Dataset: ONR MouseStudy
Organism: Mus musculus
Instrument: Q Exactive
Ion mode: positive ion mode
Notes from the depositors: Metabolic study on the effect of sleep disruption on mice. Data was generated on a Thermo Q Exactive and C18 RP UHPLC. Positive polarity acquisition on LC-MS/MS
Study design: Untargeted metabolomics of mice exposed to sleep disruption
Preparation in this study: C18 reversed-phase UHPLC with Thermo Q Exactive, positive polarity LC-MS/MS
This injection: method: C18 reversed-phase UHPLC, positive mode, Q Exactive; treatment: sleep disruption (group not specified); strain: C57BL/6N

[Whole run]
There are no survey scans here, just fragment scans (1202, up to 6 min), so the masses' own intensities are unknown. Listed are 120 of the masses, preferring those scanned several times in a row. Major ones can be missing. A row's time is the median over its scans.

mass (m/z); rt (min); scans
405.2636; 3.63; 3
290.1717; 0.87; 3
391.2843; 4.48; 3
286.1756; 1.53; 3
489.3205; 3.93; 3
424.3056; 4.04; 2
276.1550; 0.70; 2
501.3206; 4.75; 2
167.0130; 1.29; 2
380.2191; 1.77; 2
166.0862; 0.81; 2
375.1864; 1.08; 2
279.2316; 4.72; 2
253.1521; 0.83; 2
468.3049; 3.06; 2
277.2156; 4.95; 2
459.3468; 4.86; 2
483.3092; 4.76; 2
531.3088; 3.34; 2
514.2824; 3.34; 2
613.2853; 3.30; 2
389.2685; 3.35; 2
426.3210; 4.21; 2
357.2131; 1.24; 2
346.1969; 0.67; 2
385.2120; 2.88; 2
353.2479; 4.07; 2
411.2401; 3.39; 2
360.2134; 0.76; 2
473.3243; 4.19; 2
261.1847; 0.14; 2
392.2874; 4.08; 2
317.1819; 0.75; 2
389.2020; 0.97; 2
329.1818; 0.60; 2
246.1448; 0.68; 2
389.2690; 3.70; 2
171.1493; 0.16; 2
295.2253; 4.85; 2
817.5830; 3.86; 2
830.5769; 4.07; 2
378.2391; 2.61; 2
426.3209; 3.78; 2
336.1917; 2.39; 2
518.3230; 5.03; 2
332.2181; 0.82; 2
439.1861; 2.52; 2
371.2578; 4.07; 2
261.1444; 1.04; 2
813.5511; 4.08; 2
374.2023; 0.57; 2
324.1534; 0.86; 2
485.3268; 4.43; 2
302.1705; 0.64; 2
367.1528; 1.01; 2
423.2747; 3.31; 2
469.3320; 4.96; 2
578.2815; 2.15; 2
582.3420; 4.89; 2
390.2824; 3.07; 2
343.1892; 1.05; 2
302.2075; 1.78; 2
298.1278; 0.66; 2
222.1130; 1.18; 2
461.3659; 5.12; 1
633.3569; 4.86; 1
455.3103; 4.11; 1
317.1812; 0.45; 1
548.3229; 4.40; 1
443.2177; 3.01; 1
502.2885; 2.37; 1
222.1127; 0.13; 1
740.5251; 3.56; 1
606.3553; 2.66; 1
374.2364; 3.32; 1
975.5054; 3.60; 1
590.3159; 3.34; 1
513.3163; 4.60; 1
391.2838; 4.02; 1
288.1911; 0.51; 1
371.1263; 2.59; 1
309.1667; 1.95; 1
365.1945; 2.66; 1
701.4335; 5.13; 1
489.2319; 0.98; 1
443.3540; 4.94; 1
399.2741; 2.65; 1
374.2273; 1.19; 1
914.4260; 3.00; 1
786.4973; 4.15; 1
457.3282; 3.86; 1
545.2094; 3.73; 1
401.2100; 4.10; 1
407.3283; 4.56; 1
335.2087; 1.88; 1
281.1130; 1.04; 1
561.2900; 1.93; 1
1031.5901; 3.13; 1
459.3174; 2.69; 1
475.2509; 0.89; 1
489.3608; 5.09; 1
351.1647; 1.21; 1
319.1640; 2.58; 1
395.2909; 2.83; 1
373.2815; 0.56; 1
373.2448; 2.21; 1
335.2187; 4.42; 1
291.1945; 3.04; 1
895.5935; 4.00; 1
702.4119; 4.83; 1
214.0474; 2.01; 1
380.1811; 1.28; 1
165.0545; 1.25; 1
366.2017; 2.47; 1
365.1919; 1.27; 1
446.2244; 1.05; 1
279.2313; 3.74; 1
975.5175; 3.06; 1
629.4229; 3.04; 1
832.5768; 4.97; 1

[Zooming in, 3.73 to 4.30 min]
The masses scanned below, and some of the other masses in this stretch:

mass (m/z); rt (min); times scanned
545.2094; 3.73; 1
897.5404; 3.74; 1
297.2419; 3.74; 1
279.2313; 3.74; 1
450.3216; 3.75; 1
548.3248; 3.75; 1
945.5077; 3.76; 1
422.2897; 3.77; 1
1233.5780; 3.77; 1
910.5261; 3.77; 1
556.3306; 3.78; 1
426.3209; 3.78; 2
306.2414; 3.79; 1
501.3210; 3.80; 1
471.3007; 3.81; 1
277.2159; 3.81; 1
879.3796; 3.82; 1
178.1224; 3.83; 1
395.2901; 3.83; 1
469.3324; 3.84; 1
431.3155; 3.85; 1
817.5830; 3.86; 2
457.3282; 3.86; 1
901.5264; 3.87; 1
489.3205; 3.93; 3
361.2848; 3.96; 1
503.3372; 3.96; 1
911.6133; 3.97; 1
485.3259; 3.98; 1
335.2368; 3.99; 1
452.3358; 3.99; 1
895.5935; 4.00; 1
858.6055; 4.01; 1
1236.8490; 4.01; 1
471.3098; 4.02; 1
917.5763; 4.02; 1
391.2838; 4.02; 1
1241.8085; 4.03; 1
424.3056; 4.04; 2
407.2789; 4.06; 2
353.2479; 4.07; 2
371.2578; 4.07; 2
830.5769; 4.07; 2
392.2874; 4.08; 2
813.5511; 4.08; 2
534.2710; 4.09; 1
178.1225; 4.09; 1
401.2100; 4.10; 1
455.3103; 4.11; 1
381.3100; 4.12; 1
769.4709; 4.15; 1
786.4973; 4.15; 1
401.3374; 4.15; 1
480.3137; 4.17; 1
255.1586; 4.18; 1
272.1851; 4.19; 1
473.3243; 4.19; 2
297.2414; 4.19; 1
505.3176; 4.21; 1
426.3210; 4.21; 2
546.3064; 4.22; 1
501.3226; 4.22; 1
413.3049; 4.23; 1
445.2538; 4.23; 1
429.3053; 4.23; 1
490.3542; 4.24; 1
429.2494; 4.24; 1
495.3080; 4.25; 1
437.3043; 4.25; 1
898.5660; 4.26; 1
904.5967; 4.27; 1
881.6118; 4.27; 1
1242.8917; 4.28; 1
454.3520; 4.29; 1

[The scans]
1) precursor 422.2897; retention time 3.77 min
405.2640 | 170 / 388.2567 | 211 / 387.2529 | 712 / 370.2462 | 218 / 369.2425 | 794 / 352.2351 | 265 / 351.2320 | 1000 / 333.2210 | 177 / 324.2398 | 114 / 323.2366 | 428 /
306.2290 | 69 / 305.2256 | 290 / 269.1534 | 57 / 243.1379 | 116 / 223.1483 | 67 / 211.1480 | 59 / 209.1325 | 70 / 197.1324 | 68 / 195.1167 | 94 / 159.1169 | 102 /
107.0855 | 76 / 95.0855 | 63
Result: Tentatively 3a-7,12-diketo-cholanic-acid, CC(CCC(=O)O)C1CCC2C3C(=O)CC4CC(O)CCC4(C)C3CC(=O)C12C or a related isomer (C24H36O5, [M+NH4]+). (p = 0.65).
Ranked candidates for C24H36O5 [M+NH4]+: 3a-7,12-diketo-cholanic-acid, CC(CCC(=O)O)C1CCC2C3C(=O)CC4CC(O)CCC4(C)C3CC(=O)C12C, p=0.34; 3alpha-Hydroxy-1,7-dioxo-5beta-cholan-24-oic Acid, CC(CCC(=O)O)C1CCC2C3C(=O)CC4CC(O)CC(=O)C4(C)C3CCC12C, p=0.05; CC(CCC(=O)O)C1CCC2C3CC(=O)C4CC(=O)CCC4(C)C3CC(O)C12C, p=0.03; something else, p=0.58
Peaks: 95.0855 = C7H11+; 107.0855 = C8H11+; 159.1169 = C12H15+; 195.1167 = C15H15+; 197.1324 = C15H17+; 209.1325 = C16H17+; 211.1480 = C16H19+; 223.1483 = C17H19+; 305.2256 = C23H29+; 323.2366 = C23H31O+; 333.2210 = C24H29O+; 351.2320 = C24H31O2+; 369.2425 = C24H33O3+ (loss of 2 H2O + NH3); 387.2529 = C24H35O4+ (loss of H2O + NH3); 405.2640 = C24H37O5+ (loss of NH3)

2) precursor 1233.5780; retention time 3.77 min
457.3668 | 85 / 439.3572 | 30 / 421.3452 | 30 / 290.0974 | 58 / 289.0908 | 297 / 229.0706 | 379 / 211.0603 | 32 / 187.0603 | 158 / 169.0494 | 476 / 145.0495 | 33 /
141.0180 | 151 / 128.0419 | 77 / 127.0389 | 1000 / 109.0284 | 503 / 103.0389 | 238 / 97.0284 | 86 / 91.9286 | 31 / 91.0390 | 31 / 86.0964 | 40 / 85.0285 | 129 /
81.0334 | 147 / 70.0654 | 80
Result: Small ions: 103.0389 C4H7O3+, 85.0285 C4H5O2+, 70.0654 C4H8N+.

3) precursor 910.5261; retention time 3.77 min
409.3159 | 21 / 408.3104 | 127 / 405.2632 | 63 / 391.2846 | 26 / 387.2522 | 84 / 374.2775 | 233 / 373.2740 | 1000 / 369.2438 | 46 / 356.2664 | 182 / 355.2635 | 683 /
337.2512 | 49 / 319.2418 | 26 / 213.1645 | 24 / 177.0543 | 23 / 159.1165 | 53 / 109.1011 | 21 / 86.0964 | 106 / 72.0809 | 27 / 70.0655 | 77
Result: Small ions: 159.1165 C12H15+, 86.0964 C5H12N+, 70.0655 C4H8N+.

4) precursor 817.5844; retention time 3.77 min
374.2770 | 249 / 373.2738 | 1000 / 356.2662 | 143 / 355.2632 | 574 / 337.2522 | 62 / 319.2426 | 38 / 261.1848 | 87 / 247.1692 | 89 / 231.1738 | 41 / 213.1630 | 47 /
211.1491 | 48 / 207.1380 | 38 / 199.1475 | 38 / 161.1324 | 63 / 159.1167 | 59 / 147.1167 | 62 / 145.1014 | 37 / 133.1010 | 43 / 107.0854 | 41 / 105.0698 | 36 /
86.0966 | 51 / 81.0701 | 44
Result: Composition C48H81O10+; not identified further. (p = 1.00). Class: Steroids and steroid derivatives.
Peaks: 81.0701 = C6H9+; 107.0854 = C8H11+; 133.1010 = C10H13+; 147.1167 = C11H15+; 159.1167 = C12H15+; 161.1324 = C12H17+; 211.1491 = C16H19+; 213.1630 = C16H21+; 231.1738 = C16H23O+; 247.1692 = C16H23O2+; 261.1848 = C17H25O2+; 337.2522 = C24H33O+; 355.2632 = C24H35O2+; 373.2738 = C24H37O3+

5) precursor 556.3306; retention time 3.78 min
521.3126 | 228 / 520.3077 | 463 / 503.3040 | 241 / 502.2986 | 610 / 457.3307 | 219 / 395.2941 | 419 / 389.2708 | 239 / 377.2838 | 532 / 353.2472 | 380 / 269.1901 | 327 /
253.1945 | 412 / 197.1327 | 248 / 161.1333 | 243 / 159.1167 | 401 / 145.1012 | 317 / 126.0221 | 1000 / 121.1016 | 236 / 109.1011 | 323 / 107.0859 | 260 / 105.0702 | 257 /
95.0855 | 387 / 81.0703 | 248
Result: C29H50NO7S+; most likely C29H49NO7S as [M+H]+. No structure assigned. (p = 0.83). Class: Steroids and steroid derivatives.
Peaks: 81.0703 = C6H9+; 95.0855 = C7H11+; 105.0702 = C8H9+; 107.0859 = C8H11+; 109.1011 = C8H13+; 121.1016 = C9H13+; 126.0221 = C2H8NO3S+; 145.1012 = C11H13+; 159.1167 = C12H15+; 161.1333 = C12H17+; 197.1327 = C15H17+; 253.1945 = C19H25+; 269.1901 = C19H25O+; 377.2838 = C27H37O+; 395.2941 = C27H39O2+; 457.3307 = C29H45O4+; 502.2986 = C29H44NO4S+ (loss of 3 H2O); 520.3077 = C29H46NO5S+ (loss of 2 H2O)

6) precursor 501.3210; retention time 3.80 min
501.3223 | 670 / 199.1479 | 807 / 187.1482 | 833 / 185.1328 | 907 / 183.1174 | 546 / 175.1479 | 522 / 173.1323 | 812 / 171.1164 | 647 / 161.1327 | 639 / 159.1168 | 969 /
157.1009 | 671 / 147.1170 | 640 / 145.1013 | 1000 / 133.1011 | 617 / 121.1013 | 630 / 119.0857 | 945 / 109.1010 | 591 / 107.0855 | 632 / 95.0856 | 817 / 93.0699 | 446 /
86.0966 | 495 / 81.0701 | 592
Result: Small ions: 173.1323 C13H17+, 171.1164 C13H15+, 161.1327 C12H17+, 159.1168 C12H15+, 157.1009 C12H13+, 147.1170 C11H15+, 145.1013 C11H13+, 133.1011 C10H13+, 121.1013 C9H13+, 119.0857 C9H11+, 109.1010 C8H13+, 107.0855 C8H11+, 95.0856 C7H11+, 93.0699 C7H9+, 86.0966 C5H12N+, 81.0701 C6H9+. Often a marker: 86.0966 (leucine or isoleucine immonium); isomers are possible.

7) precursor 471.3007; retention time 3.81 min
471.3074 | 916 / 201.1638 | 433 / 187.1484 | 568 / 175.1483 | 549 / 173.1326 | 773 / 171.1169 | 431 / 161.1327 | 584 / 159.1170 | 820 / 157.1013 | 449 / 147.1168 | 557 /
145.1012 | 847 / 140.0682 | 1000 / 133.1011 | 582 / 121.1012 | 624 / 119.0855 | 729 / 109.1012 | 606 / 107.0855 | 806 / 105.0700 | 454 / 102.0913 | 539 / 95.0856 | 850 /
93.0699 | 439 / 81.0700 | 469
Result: Small ions: 173.1326 C13H17+, 171.1169 C13H15+, 161.1327 C12H17+, 159.1170 C12H15+, 157.1013 C12H13+, 147.1168 C11H15+, 145.1012 C11H13+, 133.1011 C10H13+, 121.1012 C9H13+, 119.0855 C9H11+, 109.1012 C8H13+, 107.0855 C8H11+, 105.0700 C8H9+, 95.0856 C7H11+, 93.0699 C7H9+, 81.0700 C6H9+.

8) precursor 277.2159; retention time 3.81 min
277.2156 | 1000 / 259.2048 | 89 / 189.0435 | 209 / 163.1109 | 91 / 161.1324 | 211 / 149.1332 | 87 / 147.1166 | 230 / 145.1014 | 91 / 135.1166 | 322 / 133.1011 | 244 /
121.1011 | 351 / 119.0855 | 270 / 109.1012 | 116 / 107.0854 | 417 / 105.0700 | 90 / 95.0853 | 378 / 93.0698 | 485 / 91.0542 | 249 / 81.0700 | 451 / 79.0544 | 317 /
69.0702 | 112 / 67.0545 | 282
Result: FA 18:4, C18H28O2, [M+H]+ (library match). (fatty acid).
Peaks: 67.0545 = C5H7+; 69.0702 = C5H9+; 79.0544 = C6H7+; 81.0700 = C6H9+; 91.0542 = C7H7+; 93.0698 = C7H9+; 95.0853 = C7H11+; 105.0700 = C8H9+; 107.0854 = C8H11+; 109.1012 = C8H13+; 119.0855 = C9H11+; 121.1011 = C9H13+; 133.1011 = C10H13+; 135.1166 = C10H15+; 145.1014 = C11H13+; 147.1166 = C11H15+; 149.1332 = C11H17+; 161.1324 = C12H17+; 259.2048 = C18H27O+ (loss of H2O); 277.2156 = C18H29O2+ (precursor)

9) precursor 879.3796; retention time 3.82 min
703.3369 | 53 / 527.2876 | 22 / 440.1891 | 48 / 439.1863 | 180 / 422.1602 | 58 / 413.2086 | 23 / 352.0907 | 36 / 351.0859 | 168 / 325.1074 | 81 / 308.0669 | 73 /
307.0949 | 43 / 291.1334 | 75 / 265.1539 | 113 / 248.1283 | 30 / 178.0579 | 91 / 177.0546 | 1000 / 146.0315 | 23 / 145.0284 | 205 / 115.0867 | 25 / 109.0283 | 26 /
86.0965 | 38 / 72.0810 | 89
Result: C48H55N4O12+; most likely C48H54N4O12 as [M+H]+. No structure assigned. (p = 0.89).
Peaks: 72.0810 = C4H10N+; 145.0284 = C9H5O2+; 177.0546 = C10H9O3+; 265.1539 = C14H21N2O3+; 291.1334 = C15H19N2O4+; 308.0669 = C16H10N3O4+; 422.1602 = C24H24NO6+; 439.1863 = C24H27N2O6+

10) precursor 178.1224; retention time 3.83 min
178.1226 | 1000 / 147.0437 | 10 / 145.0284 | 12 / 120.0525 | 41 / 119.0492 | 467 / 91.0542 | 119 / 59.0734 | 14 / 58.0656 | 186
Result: Composition C11H16NO+; not identified further. (p = 1.00).
Ranked candidates for C11H16NO [M]+: (3-formylphenyl)methyl-trimethylazanium, C[N+](C)(C)Cc1cccc(C=O)c1, p=0.34; (2-formylphenyl)methyl-trimethylazanium, C[N+](C)(C)Cc1ccccc1C=O, p=0.27; trimethyl(phenacyl)azanium, C[N+](C)(C)CC(=O)c1ccccc1, p=0.16; (4-formylphenyl)methyl-trimethylazanium, C[N+](C)(C)Cc1ccc(C=O)cc1, p=0.04; something else, p=0.19
Peaks: 58.0656 = C3H8N+; 91.0542 = C7H7+ (loss of C4H9NO); 119.0492 = C8H7O+ (loss of C3H9N); 178.1226 = C11H16NO+ (precursor)

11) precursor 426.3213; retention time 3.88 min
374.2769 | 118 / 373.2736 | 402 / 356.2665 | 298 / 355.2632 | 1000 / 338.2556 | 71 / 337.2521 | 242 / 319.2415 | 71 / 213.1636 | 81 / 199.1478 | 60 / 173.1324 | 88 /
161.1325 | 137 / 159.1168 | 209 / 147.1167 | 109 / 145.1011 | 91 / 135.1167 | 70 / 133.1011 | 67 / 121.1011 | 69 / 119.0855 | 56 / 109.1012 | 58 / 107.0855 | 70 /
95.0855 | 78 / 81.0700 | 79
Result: [M+NH4]+ of C24H40O5. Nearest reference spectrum cholic acid, CC(CCC(=O)O)C1CCC2C3C(O)CC4CC(O)CCC4(C)C3CC(O)C12C; the fit is partial, so an isomer is as likely. Compound class: Steroids and steroid derivatives.
Peaks: 81.0700 = C6H9+; 95.0855 = C7H11+; 107.0855 = C8H11+; 109.1012 = C8H13+; 119.0855 = C9H11+; 121.1011 = C9H13+; 133.1011 = C10H13+; 135.1167 = C10H15+; 145.1011 = C11H13+; 147.1167 = C11H15+; 159.1168 = C12H15+; 161.1325 = C12H17+; 173.1324 = C13H17+; 199.1478 = C15H19+; 213.1636 = C16H21+; 337.2521 = C24H33O+; 355.2632 = C24H35O2+; 373.2736 = C24H37O3+ (loss of 2 H2O + NH3)

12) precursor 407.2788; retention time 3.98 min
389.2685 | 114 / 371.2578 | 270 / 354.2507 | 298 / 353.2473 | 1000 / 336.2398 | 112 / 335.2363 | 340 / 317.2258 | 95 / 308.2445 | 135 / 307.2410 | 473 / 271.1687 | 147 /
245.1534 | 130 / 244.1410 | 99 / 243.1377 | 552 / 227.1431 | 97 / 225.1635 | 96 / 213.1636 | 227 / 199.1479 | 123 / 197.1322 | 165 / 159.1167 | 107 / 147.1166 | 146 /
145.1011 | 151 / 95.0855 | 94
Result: [M+H]+ of 3-alpha-7-beta-12-keto (C24H38O5); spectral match. CC(CCC(=O)O)C1CCC2C3C(O)CC4CC(O)CCC4(C)C3CC(=O)C12C. (Lipids and lipid-like molecules / Steroids and steroid derivatives).
Peaks: 95.0855 = C7H11+; 145.1011 = C11H13+; 147.1166 = C11H15+; 159.1167 = C12H15+; 197.1322 = C15H17+; 199.1479 = C15H19+; 213.1636 = C16H21+; 245.1534 = C16H21O2+; 307.2410 = C23H31+; 317.2258 = C24H29+; 335.2363 = C24H31O+; 353.2473 = C24H33O2+ (loss of 3 H2O); 371.2578 = C24H35O3+ (loss of 2 H2O); 389.2685 = C24H37O4+ (loss of H2O)

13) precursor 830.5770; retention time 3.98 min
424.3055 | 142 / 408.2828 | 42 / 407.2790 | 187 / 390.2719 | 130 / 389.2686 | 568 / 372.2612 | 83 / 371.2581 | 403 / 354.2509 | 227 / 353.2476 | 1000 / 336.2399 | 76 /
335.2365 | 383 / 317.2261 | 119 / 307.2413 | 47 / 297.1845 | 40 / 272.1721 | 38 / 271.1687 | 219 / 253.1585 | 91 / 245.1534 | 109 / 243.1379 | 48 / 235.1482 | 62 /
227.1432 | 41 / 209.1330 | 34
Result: Comes out with scan 12, and together they fit one molecule, C24H38O5, as [M+H]+ there and [2M+NH4]+ here. Going by this scan only: [2M+NH4]+ of C24H38O5; probably 7-Ketodeoxycholic acid, CC(CCC(=O)O)C1CCC2C3C(=O)CC4CC(O)CCC4(C)C3CC(O)C12C or a near isomer. (p = 0.82). Class: Steroids and steroid derivatives. This ion alone may not settle the call.
Peaks: 227.1432 = C16H19O+; 235.1482 = C18H19+; 243.1379 = C16H19O2+; 245.1534 = C16H21O2+; 253.1585 = C18H21O+; 271.1687 = C18H23O2+; 297.1845 = C20H25O2+; 307.2413 = C23H31+; 317.2261 = C24H29+; 335.2365 = C24H31O+; 353.2476 = C24H33O2+; 371.2581 = C24H35O3+; 389.2686 = C24H37O4+; 407.2790 = C24H39O5+; 424.3055 = C24H42NO5+

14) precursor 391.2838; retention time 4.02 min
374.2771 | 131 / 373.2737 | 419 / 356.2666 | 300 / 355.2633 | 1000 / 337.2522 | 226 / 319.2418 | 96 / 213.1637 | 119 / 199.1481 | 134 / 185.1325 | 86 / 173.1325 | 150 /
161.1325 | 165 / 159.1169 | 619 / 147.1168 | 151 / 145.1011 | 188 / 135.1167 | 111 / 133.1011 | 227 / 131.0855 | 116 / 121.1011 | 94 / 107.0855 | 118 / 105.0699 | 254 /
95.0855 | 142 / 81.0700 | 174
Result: Composition C24H39O4+; not identified further. (p = 1.00). Class: Steroids and steroid derivatives.
Peaks: 81.0700 = C6H9+; 95.0855 = C7H11+; 105.0699 = C8H9+; 107.0855 = C8H11+; 121.1011 = C9H13+; 131.0855 = C10H11+; 133.1011 = C10H13+; 135.1167 = C10H15+; 145.1011 = C11H13+; 147.1168 = C11H15+; 159.1169 = C12H15+; 161.1325 = C12H17+; 173.1325 = C13H17+; 185.1325 = C14H17+; 199.1481 = C15H19+; 213.1637 = C16H21+; 319.2418 = C24H31+; 337.2522 = C24H33O+ (loss of 3 H2O); 355.2633 = C24H35O2+ (loss of 2 H2O); 373.2737 = C24H37O3+ (loss of H2O)

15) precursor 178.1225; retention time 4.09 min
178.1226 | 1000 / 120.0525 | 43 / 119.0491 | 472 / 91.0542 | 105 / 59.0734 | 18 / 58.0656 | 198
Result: Composition C11H16NO+; not identified further. (p = 1.00). Class: Benzene and substituted derivatives.
Ranked candidates for C11H16NO [M]+: (3-formylphenyl)methyl-trimethylazanium, C[N+](C)(C)Cc1cccc(C=O)c1, p=0.34; (2-formylphenyl)methyl-trimethylazanium, C[N+](C)(C)Cc1ccccc1C=O, p=0.27; trimethyl(phenacyl)azanium, C[N+](C)(C)CC(=O)c1ccccc1, p=0.16; (4-formylphenyl)methyl-trimethylazanium, C[N+](C)(C)Cc1ccc(C=O)cc1, p=0.04; something else, p=0.19
Peaks: 58.0656 = C3H8N+; 91.0542 = C7H7+ (loss of C4H9NO); 119.0491 = C8H7O+ (loss of C3H9N); 178.1226 = C11H16NO+ (precursor)

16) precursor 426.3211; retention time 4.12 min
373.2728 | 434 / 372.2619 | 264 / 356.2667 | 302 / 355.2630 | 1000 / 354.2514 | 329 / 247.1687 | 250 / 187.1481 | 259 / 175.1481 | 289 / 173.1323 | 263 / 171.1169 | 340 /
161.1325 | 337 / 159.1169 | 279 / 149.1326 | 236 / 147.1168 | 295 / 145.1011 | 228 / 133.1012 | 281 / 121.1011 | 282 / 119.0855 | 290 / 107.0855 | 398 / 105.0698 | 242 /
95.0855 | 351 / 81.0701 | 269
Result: C24H44NO5+; most likely C24H40O5 as [M+NH4]+. No structure assigned. (p = 0.98). Class: Steroids and steroid derivatives.
Ranked candidates for C24H40O5 [M+NH4]+: 6a,12a-Dihydroxylithocholic acid, CC(CCC(=O)O)C1CCC2C3CC(O)C4CC(O)CCC4(C)C3CC(O)C12C, p=0.06; 3a,7a,14a-(OH)3-5b-cholanic acid, CC(CCC(=O)O)C1CCC2(O)C3C(O)CC4CC(O)CCC4(C)C3CCC12C, p=0.04; cholic acid, CC(CCC(=O)O)C1CCC2C3C(O)CC4CC(O)CCC4(C)C3CC(O)C12C, p=0.04; CC(CCC(=O)O)C1CCC2C3CCC4(O)CC(O)CCC4(C)C3CC(O)C12C, p=0.04; CC(CCC(=O)O)C1CCC2C3C(O)CC4CC(O)CCC4(C)C3C(O)CC12C, p=0.04; something else, p=0.78
Peaks: 81.0701 = C6H9+; 95.0855 = C7H11+; 105.0698 = C8H9+; 107.0855 = C8H11+; 119.0855 = C9H11+; 121.1011 = C9H13+; 133.1012 = C10H13+; 145.1011 = C11H13+; 147.1168 = C11H15+; 149.1326 = C11H17+; 159.1169 = C12H15+; 161.1325 = C12H17+; 171.1169 = C13H15+; 173.1323 = C13H17+; 175.1481 = C13H19+; 187.1481 = C14H19+; 355.2630 = C24H35O2+; 373.2728 = C24H37O3+ (loss of 2 H2O + NH3)

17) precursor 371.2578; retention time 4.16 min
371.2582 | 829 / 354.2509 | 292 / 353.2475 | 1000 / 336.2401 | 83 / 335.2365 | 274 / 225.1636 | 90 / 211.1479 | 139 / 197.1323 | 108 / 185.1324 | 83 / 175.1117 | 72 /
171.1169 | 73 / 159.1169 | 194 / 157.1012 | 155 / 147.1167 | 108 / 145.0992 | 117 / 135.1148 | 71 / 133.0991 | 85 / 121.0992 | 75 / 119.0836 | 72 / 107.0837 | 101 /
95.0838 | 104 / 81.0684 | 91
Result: Elutes with scan 12, and the two masses fit one molecule, C24H38O5, as [M+H]+ there and [M+H-2H2O]+ here. So this ion is probably C24H35O3+.
Peaks: 147.1167 = C11H15+; 157.1012 = C12H13+; 159.1169 = C12H15+; 171.1169 = C13H15+; 175.1117 = C12H15O+; 185.1324 = C14H17+; 197.1323 = C15H17+; 211.1479 = C16H19+; 225.1636 = C17H21+; 335.2365 = C24H31O+ (loss of 2 H2O); 353.2475 = C24H33O2+ (loss of H2O); 371.2582 = C24H35O3+ (precursor)

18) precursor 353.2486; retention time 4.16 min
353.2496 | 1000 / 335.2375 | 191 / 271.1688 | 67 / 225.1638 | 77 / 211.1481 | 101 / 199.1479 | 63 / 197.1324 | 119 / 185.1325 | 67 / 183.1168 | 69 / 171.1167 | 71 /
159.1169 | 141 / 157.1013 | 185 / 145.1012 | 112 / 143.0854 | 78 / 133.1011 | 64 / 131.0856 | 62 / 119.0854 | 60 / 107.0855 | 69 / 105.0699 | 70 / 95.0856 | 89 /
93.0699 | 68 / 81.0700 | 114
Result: Composition C24H33O2+; not identified further. (p = 0.99). Class: Steroids and steroid derivatives. Possibly formed in the source.
Peaks: 81.0700 = C6H9+; 93.0699 = C7H9+; 95.0856 = C7H11+; 105.0699 = C8H9+; 107.0855 = C8H11+; 119.0854 = C9H11+; 131.0856 = C10H11+; 133.1011 = C10H13+; 143.0854 = C11H11+; 145.1012 = C11H13+; 157.1013 = C12H13+; 159.1169 = C12H15+; 171.1167 = C13H15+; 183.1168 = C14H15+; 185.1325 = C14H17+; 197.1324 = C15H17+; 199.1479 = C15H19+; 211.1481 = C16H19+; 225.1638 = C17H21+; 271.1688 = C18H23O2+ (loss of C6H10); 335.2375 = C24H31O+ (loss of H2O); 353.2496 = C24H33O2+ (precursor)

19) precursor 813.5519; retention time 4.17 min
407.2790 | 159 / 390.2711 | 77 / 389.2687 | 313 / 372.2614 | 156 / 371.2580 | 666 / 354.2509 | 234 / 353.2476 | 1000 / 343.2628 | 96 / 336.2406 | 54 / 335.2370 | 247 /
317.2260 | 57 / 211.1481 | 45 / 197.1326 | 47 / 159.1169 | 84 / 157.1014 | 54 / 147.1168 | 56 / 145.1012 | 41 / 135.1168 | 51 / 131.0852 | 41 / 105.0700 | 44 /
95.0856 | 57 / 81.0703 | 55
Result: Comes out with scan 12, and the two masses fit one molecule, C24H38O5, as [M+H]+ there and [2M+H]+ here. That would make the ion C48H77O10+.
Peaks: 81.0703 = C6H9+; 95.0856 = C7H11+; 105.0700 = C8H9+; 131.0852 = C10H11+; 135.1168 = C10H15+; 145.1012 = C11H13+; 147.1168 = C11H15+; 157.1014 = C12H13+; 159.1169 = C12H15+; 197.1326 = C15H17+; 211.1481 = C16H19+; 317.2260 = C24H29+; 335.2370 = C24H31O+; 343.2628 = C23H35O2+; 353.2476 = C24H33O2+; 371.2580 = C24H35O3+; 389.2687 = C24H37O4+; 407.2790 = C24H39O5+

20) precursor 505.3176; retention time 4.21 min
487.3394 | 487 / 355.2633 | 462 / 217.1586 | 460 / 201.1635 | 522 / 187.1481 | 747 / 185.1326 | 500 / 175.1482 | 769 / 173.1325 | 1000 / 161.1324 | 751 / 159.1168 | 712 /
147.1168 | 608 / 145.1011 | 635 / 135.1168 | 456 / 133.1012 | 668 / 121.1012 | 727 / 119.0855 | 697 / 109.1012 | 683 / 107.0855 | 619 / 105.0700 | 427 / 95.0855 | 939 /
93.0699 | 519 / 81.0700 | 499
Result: C29H45O7+; most likely C29H44O7 as [M+H]+. No structure assigned. (p = 0.79).
Peaks: 81.0700 = C6H9+; 93.0699 = C7H9+; 95.0855 = C7H11+; 105.0700 = C8H9+; 107.0855 = C8H11+; 109.1012 = C8H13+; 119.0855 = C9H11+; 121.1012 = C9H13+; 133.1012 = C10H13+; 135.1168 = C10H15+; 145.1011 = C11H13+; 147.1168 = C11H15+; 159.1168 = C12H15+; 161.1324 = C12H17+; 173.1325 = C13H17+; 175.1482 = C13H19+; 185.1326 = C14H17+; 187.1481 = C14H19+; 201.1635 = C15H21+; 217.1586 = C15H21O+; 355.2633 = C24H35O2+

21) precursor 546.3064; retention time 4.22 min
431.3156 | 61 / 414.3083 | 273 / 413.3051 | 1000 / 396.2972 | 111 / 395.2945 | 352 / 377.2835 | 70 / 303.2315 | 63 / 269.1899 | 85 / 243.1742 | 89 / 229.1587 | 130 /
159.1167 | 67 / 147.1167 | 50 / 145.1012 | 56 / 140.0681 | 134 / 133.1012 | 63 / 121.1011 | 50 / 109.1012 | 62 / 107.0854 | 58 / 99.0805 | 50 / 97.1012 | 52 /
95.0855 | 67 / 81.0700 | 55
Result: Tentative composition C27H48NO8S+.

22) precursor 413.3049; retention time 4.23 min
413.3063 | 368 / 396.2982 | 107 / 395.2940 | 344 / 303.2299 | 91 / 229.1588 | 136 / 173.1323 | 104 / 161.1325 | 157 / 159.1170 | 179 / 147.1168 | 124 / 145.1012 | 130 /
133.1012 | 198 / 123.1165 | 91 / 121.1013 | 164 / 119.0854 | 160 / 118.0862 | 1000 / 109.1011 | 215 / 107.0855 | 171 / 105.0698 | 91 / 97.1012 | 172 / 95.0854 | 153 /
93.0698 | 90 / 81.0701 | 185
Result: Composition C27H41O3+; not identified further. (p = 0.92). Class: Steroids and steroid derivatives.
Ranked candidates for C27H40O3 [M+H]+: Calcipotriol, C=C1C(=CC=C2CCCC3(C)C2CCC3C(C)C=CC(O)C2CC2)CC(O)CC1O, p=0.10; something else, p=0.90
Peaks: 81.0701 = C6H9+; 93.0698 = C7H9+; 95.0854 = C7H11+; 97.1012 = C7H13+; 105.0698 = C8H9+; 107.0855 = C8H11+; 109.1011 = C8H13+; 119.0854 = C9H11+; 121.1013 = C9H13+; 123.1165 = C9H15+; 133.1012 = C10H13+; 145.1012 = C11H13+; 147.1168 = C11H15+; 159.1170 = C12H15+; 161.1325 = C12H17+; 173.1323 = C13H17+; 229.1588 = C16H21O+; 395.2940 = C27H39O2+ (loss of H2O); 413.3063 = C27H41O3+ (precursor)

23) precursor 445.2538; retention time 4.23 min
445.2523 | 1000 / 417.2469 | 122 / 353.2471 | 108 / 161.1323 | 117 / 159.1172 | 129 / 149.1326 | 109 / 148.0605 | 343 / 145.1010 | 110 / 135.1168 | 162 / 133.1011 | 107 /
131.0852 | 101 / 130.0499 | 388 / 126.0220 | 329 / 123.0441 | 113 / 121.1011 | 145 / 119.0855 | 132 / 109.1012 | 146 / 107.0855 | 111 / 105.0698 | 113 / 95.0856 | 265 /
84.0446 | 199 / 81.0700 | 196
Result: Small ions: 161.1323 C12H17+, 159.1172 C12H15+, 149.1326 C11H17+, 145.1010 C11H13+, 135.1168 C10H15+, 133.1011 C10H13+, 131.0852 C10H11+, 130.0499 C5H8NO3+, 121.1011 C9H13+, 119.0855 C9H11+, 109.1012 C8H13+, 107.0855 C8H11+, 105.0698 C8H9+, 95.0856 C7H11+, 84.0446 C4H6NO+, 81.0700 C6H9+. Often a marker: 84.0446 (glutamate or glutamine fragment); isomers are possible.

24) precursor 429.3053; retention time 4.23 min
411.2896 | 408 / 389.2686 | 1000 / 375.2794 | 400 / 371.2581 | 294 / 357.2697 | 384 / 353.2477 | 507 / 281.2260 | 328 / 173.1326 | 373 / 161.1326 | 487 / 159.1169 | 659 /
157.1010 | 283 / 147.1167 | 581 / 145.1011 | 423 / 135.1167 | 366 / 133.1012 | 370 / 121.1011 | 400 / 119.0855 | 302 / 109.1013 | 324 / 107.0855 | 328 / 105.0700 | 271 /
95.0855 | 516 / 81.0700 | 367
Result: Small ions: 173.1326 C13H17+, 161.1326 C12H17+, 159.1169 C12H15+, 157.1010 C12H13+, 147.1167 C11H15+, 145.1011 C11H13+, 135.1167 C10H15+, 133.1012 C10H13+, 121.1011 C9H13+, 119.0855 C9H11+, 109.1013 C8H13+, 107.0855 C8H11+, 105.0700 C8H9+, 95.0855 C7H11+, 81.0700 C6H9+.

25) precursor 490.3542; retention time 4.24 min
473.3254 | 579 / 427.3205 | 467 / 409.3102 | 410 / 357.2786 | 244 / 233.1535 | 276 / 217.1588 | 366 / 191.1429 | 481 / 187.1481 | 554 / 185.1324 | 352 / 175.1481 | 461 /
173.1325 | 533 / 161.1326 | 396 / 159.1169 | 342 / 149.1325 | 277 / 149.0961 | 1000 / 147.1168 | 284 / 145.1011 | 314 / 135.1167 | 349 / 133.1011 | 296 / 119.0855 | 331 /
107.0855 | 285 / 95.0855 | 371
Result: C29H48NO5+; most likely C29H44O5 as [M+NH4]+. No structure assigned. (p = 0.93).
Peaks: 95.0855 = C7H11+; 107.0855 = C8H11+; 119.0855 = C9H11+; 133.1011 = C10H13+; 135.1167 = C10H15+; 145.1011 = C11H13+; 147.1168 = C11H15+; 149.0961 = C10H13O+; 149.1325 = C11H17+; 159.1169 = C12H15+; 161.1326 = C12H17+; 173.1325 = C13H17+; 175.1481 = C13H19+; 185.1324 = C14H17+; 187.1481 = C14H19+; 191.1429 = C13H19O+; 217.1588 = C15H21O+; 233.1535 = C15H21O2+; 357.2786 = C24H37O2+; 409.3102 = C28H41O2+; 427.3205 = C28H43O3+ (loss of CH5NO2); 473.3254 = C29H45O5+ (loss of NH3)

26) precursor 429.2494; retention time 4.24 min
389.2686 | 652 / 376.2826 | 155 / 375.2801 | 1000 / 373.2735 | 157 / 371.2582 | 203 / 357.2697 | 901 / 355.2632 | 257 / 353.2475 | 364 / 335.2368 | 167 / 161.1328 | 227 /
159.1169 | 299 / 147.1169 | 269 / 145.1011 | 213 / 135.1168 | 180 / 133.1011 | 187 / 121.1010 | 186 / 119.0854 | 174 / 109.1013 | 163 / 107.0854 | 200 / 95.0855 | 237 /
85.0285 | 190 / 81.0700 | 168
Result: Tentative composition C22H37O8+. This scan alone may not settle the call.

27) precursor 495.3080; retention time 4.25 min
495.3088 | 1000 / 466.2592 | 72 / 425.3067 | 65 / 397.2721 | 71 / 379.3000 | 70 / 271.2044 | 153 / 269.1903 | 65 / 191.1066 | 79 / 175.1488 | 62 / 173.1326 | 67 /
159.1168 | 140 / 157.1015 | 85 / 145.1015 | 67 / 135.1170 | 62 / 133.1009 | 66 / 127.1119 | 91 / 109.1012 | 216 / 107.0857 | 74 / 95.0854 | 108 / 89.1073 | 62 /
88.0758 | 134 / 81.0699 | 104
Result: Appears at about the same time as scan 25, and together they fit one molecule, C29H44O5, as [M+NH4]+ there and [M+Na]+ here. So this ion is probably C29H44NaO5+.
Peaks: 81.0699 = C6H9+; 95.0854 = C7H11+; 107.0857 = C8H11+; 109.1012 = C8H13+; 127.1119 = C8H15O+; 133.1009 = C10H13+; 135.1170 = C10H15+; 145.1015 = C11H13+; 157.1015 = C12H13+; 159.1168 = C12H15+; 173.1326 = C13H17+; 175.1488 = C13H19+; 191.1066 = C12H15O2+; 269.1903 = C19H25O+; 379.3000 = C27H39O+; 425.3067 = C28H41O3+ (loss of CH3NaO2); 495.3088 = C29H44NaO5+ (precursor)

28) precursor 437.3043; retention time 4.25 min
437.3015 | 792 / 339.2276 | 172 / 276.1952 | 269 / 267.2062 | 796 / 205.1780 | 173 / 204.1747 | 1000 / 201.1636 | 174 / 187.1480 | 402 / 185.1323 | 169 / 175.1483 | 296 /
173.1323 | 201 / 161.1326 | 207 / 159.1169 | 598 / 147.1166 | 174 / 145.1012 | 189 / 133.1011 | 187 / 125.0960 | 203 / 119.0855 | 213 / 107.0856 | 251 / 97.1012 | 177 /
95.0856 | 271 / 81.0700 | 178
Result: Comes out with scan 25, and together they fit one molecule, C29H44O5, as [M+NH4]+ there and [M+H-2H2O]+ here. Going by this scan only: Small ions: 173.1323 C13H17+, 161.1326 C12H17+, 159.1169 C12H15+, 147.1166 C11H15+, 145.1012 C11H13+, 133.1011 C10H13+, 119.0855 C9H11+, 107.0856 C8H11+, 97.1012 C7H13+, 95.0856 C7H11+, 81.0700 C6H9+.

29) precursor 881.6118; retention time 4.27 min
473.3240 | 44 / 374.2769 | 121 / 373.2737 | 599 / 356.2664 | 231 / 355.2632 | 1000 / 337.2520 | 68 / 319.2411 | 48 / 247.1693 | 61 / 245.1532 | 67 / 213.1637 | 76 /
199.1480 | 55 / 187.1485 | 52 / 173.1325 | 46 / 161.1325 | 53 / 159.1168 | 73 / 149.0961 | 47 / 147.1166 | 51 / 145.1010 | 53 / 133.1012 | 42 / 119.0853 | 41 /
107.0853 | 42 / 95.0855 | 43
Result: A weak lead: CAR 16:1;O2, C23H43NO6, [2M+Na]+. This ion alone may not settle the call. (p = 0.54).
Peaks: 95.0855 = C7H11+; 107.0853 = C8H11+; 119.0853 = C9H11+; 133.1012 = C10H13+; 145.1010 = C11H13+; 147.1166 = C11H15+; 149.0961 = C10H13O+; 159.1168 = C12H15+; 161.1325 = C12H17+; 173.1325 = C13H17+; 187.1485 = C14H19+; 199.1480 = C15H19+; 213.1637 = C16H21+; 245.1532 = C16H21O2+; 247.1693 = C16H23O2+; 355.2632 = C24H35O2+; 373.2737 = C24H37O3+

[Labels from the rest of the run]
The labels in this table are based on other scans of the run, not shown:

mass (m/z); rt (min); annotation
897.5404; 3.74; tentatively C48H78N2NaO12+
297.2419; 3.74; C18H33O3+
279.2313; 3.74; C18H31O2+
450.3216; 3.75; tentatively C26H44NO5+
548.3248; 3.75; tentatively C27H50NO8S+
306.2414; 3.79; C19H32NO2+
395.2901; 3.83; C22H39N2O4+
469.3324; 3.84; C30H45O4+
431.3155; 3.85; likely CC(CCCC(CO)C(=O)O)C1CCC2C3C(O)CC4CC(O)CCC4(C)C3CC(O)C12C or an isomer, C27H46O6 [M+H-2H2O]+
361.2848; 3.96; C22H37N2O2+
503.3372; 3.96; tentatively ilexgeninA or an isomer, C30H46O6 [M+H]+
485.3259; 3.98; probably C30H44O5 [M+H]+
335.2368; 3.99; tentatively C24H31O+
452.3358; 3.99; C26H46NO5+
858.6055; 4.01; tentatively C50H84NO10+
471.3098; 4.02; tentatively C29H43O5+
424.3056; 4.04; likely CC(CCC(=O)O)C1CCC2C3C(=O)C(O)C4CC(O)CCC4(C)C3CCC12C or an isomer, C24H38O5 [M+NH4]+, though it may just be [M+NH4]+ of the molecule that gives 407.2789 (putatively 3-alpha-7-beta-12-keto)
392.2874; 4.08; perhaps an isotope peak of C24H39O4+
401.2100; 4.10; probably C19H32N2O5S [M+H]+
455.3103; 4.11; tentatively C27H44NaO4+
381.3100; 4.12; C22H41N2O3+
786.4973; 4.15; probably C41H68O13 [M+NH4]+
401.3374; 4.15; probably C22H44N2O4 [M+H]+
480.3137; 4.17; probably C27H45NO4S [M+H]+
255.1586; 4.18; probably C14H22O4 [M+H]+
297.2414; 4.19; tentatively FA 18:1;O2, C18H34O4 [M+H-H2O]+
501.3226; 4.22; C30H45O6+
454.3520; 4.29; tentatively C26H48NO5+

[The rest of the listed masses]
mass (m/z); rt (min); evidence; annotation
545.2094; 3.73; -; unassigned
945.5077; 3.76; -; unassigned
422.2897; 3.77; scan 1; tentatively 3a-7,12-diketo-cholanic-acid or an isomer, C24H36O5 [M+NH4]+
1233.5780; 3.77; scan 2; unassigned
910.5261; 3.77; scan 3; unassigned
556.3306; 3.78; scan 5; probably C29H49NO7S [M+H]+
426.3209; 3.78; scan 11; tentatively cholic acid or an isomer, C24H40O5 [M+NH4]+
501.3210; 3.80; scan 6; unassigned
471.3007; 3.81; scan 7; unassigned
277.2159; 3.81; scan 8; putatively FA 18:4, C18H28O2 [M+H]+
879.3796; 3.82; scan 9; probably C48H54N4O12 [M+H]+
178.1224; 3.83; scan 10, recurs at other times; C11H16NO+ (perhaps background, or a peak's tail)
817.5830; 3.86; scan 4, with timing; probably [2M+H]+ of the molecule that gives 426.3209 (tentatively cholic acid or an isomer)
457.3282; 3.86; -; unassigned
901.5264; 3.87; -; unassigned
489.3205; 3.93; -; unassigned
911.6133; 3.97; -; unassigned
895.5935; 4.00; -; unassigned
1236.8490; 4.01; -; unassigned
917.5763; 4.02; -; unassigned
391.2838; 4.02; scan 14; C24H39O4+
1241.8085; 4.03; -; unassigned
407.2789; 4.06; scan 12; putatively 3-alpha-7-beta-12-keto, C24H38O5 [M+H]+
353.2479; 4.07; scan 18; C24H33O2+
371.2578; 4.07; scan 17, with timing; probably [M+H-2H2O]+ of the molecule that gives 407.2789 (putatively 3-alpha-7-beta-12-keto)
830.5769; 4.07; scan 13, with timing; likely 7-Ketodeoxycholic acid or an isomer, C24H38O5 [2M+NH4]+, though it may just be [2M+NH4]+ of the molecule that gives 407.2789 (putatively 3-alpha-7-beta-12-keto)
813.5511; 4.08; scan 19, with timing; probably [2M+H]+ of the molecule that gives 407.2789 (putatively 3-alpha-7-beta-12-keto)
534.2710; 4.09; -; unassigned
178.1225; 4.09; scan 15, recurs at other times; C11H16NO+ (perhaps background, or a peak's tail)
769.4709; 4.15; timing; probably [M+H]+ of the molecule that gives 786.4973 (C41H68O13)
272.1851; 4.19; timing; probably [M+NH4]+ of the molecule that gives 255.1586 (C14H22O4)
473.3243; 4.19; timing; probably [M+H]+ of the molecule that gives 490.3542 (C29H44O5)
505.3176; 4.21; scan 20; probably C29H44O7 [M+H]+
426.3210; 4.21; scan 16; probably C24H40O5 [M+NH4]+
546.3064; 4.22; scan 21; tentatively C27H48NO8S+
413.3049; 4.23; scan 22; C27H41O3+
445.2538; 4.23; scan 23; unassigned
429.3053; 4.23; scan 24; unassigned
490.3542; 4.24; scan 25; probably C29H44O5 [M+NH4]+
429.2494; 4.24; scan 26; tentatively C22H37O8+
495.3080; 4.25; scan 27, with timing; probably [M+Na]+ of the molecule that gives 490.3542 (C29H44O5)
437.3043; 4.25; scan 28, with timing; probably [M+H-2H2O]+ of the molecule that gives 490.3542 (C29H44O5)
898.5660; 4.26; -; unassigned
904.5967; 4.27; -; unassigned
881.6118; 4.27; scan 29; tentatively CAR 16:1;O2, C23H43NO6 [2M+Na]+
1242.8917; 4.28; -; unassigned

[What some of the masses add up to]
- At 3.78 min, 2 masses probably come from one molecule, tentatively cholic acid or an isomer (C24H40O5): 426.3209 [M+NH4]+ and 817.5830 [2M+H]+.
- At 4.06 min, 3 masses probably come from one molecule, putatively 3-alpha-7-beta-12-keto (C24H38O5): 407.2789 [M+H]+, 371.2578 [M+H-2H2O]+ and 813.5511 [2M+H]+.
- At 4.15 min, 2 masses probably come from one molecule, C41H68O13: 786.4973 [M+NH4]+ and 769.4709 [M+H]+.
- At 4.18 min, 2 masses probably come from one molecule, C14H22O4: 255.1586 [M+H]+ and 272.1851 [M+NH4]+.
- At 4.24 min, 4 masses probably come from one molecule, C29H44O5: 490.3542 [M+NH4]+, 473.3243 [M+H]+, 495.3080 [M+Na]+ and 437.3043 [M+H-2H2O]+.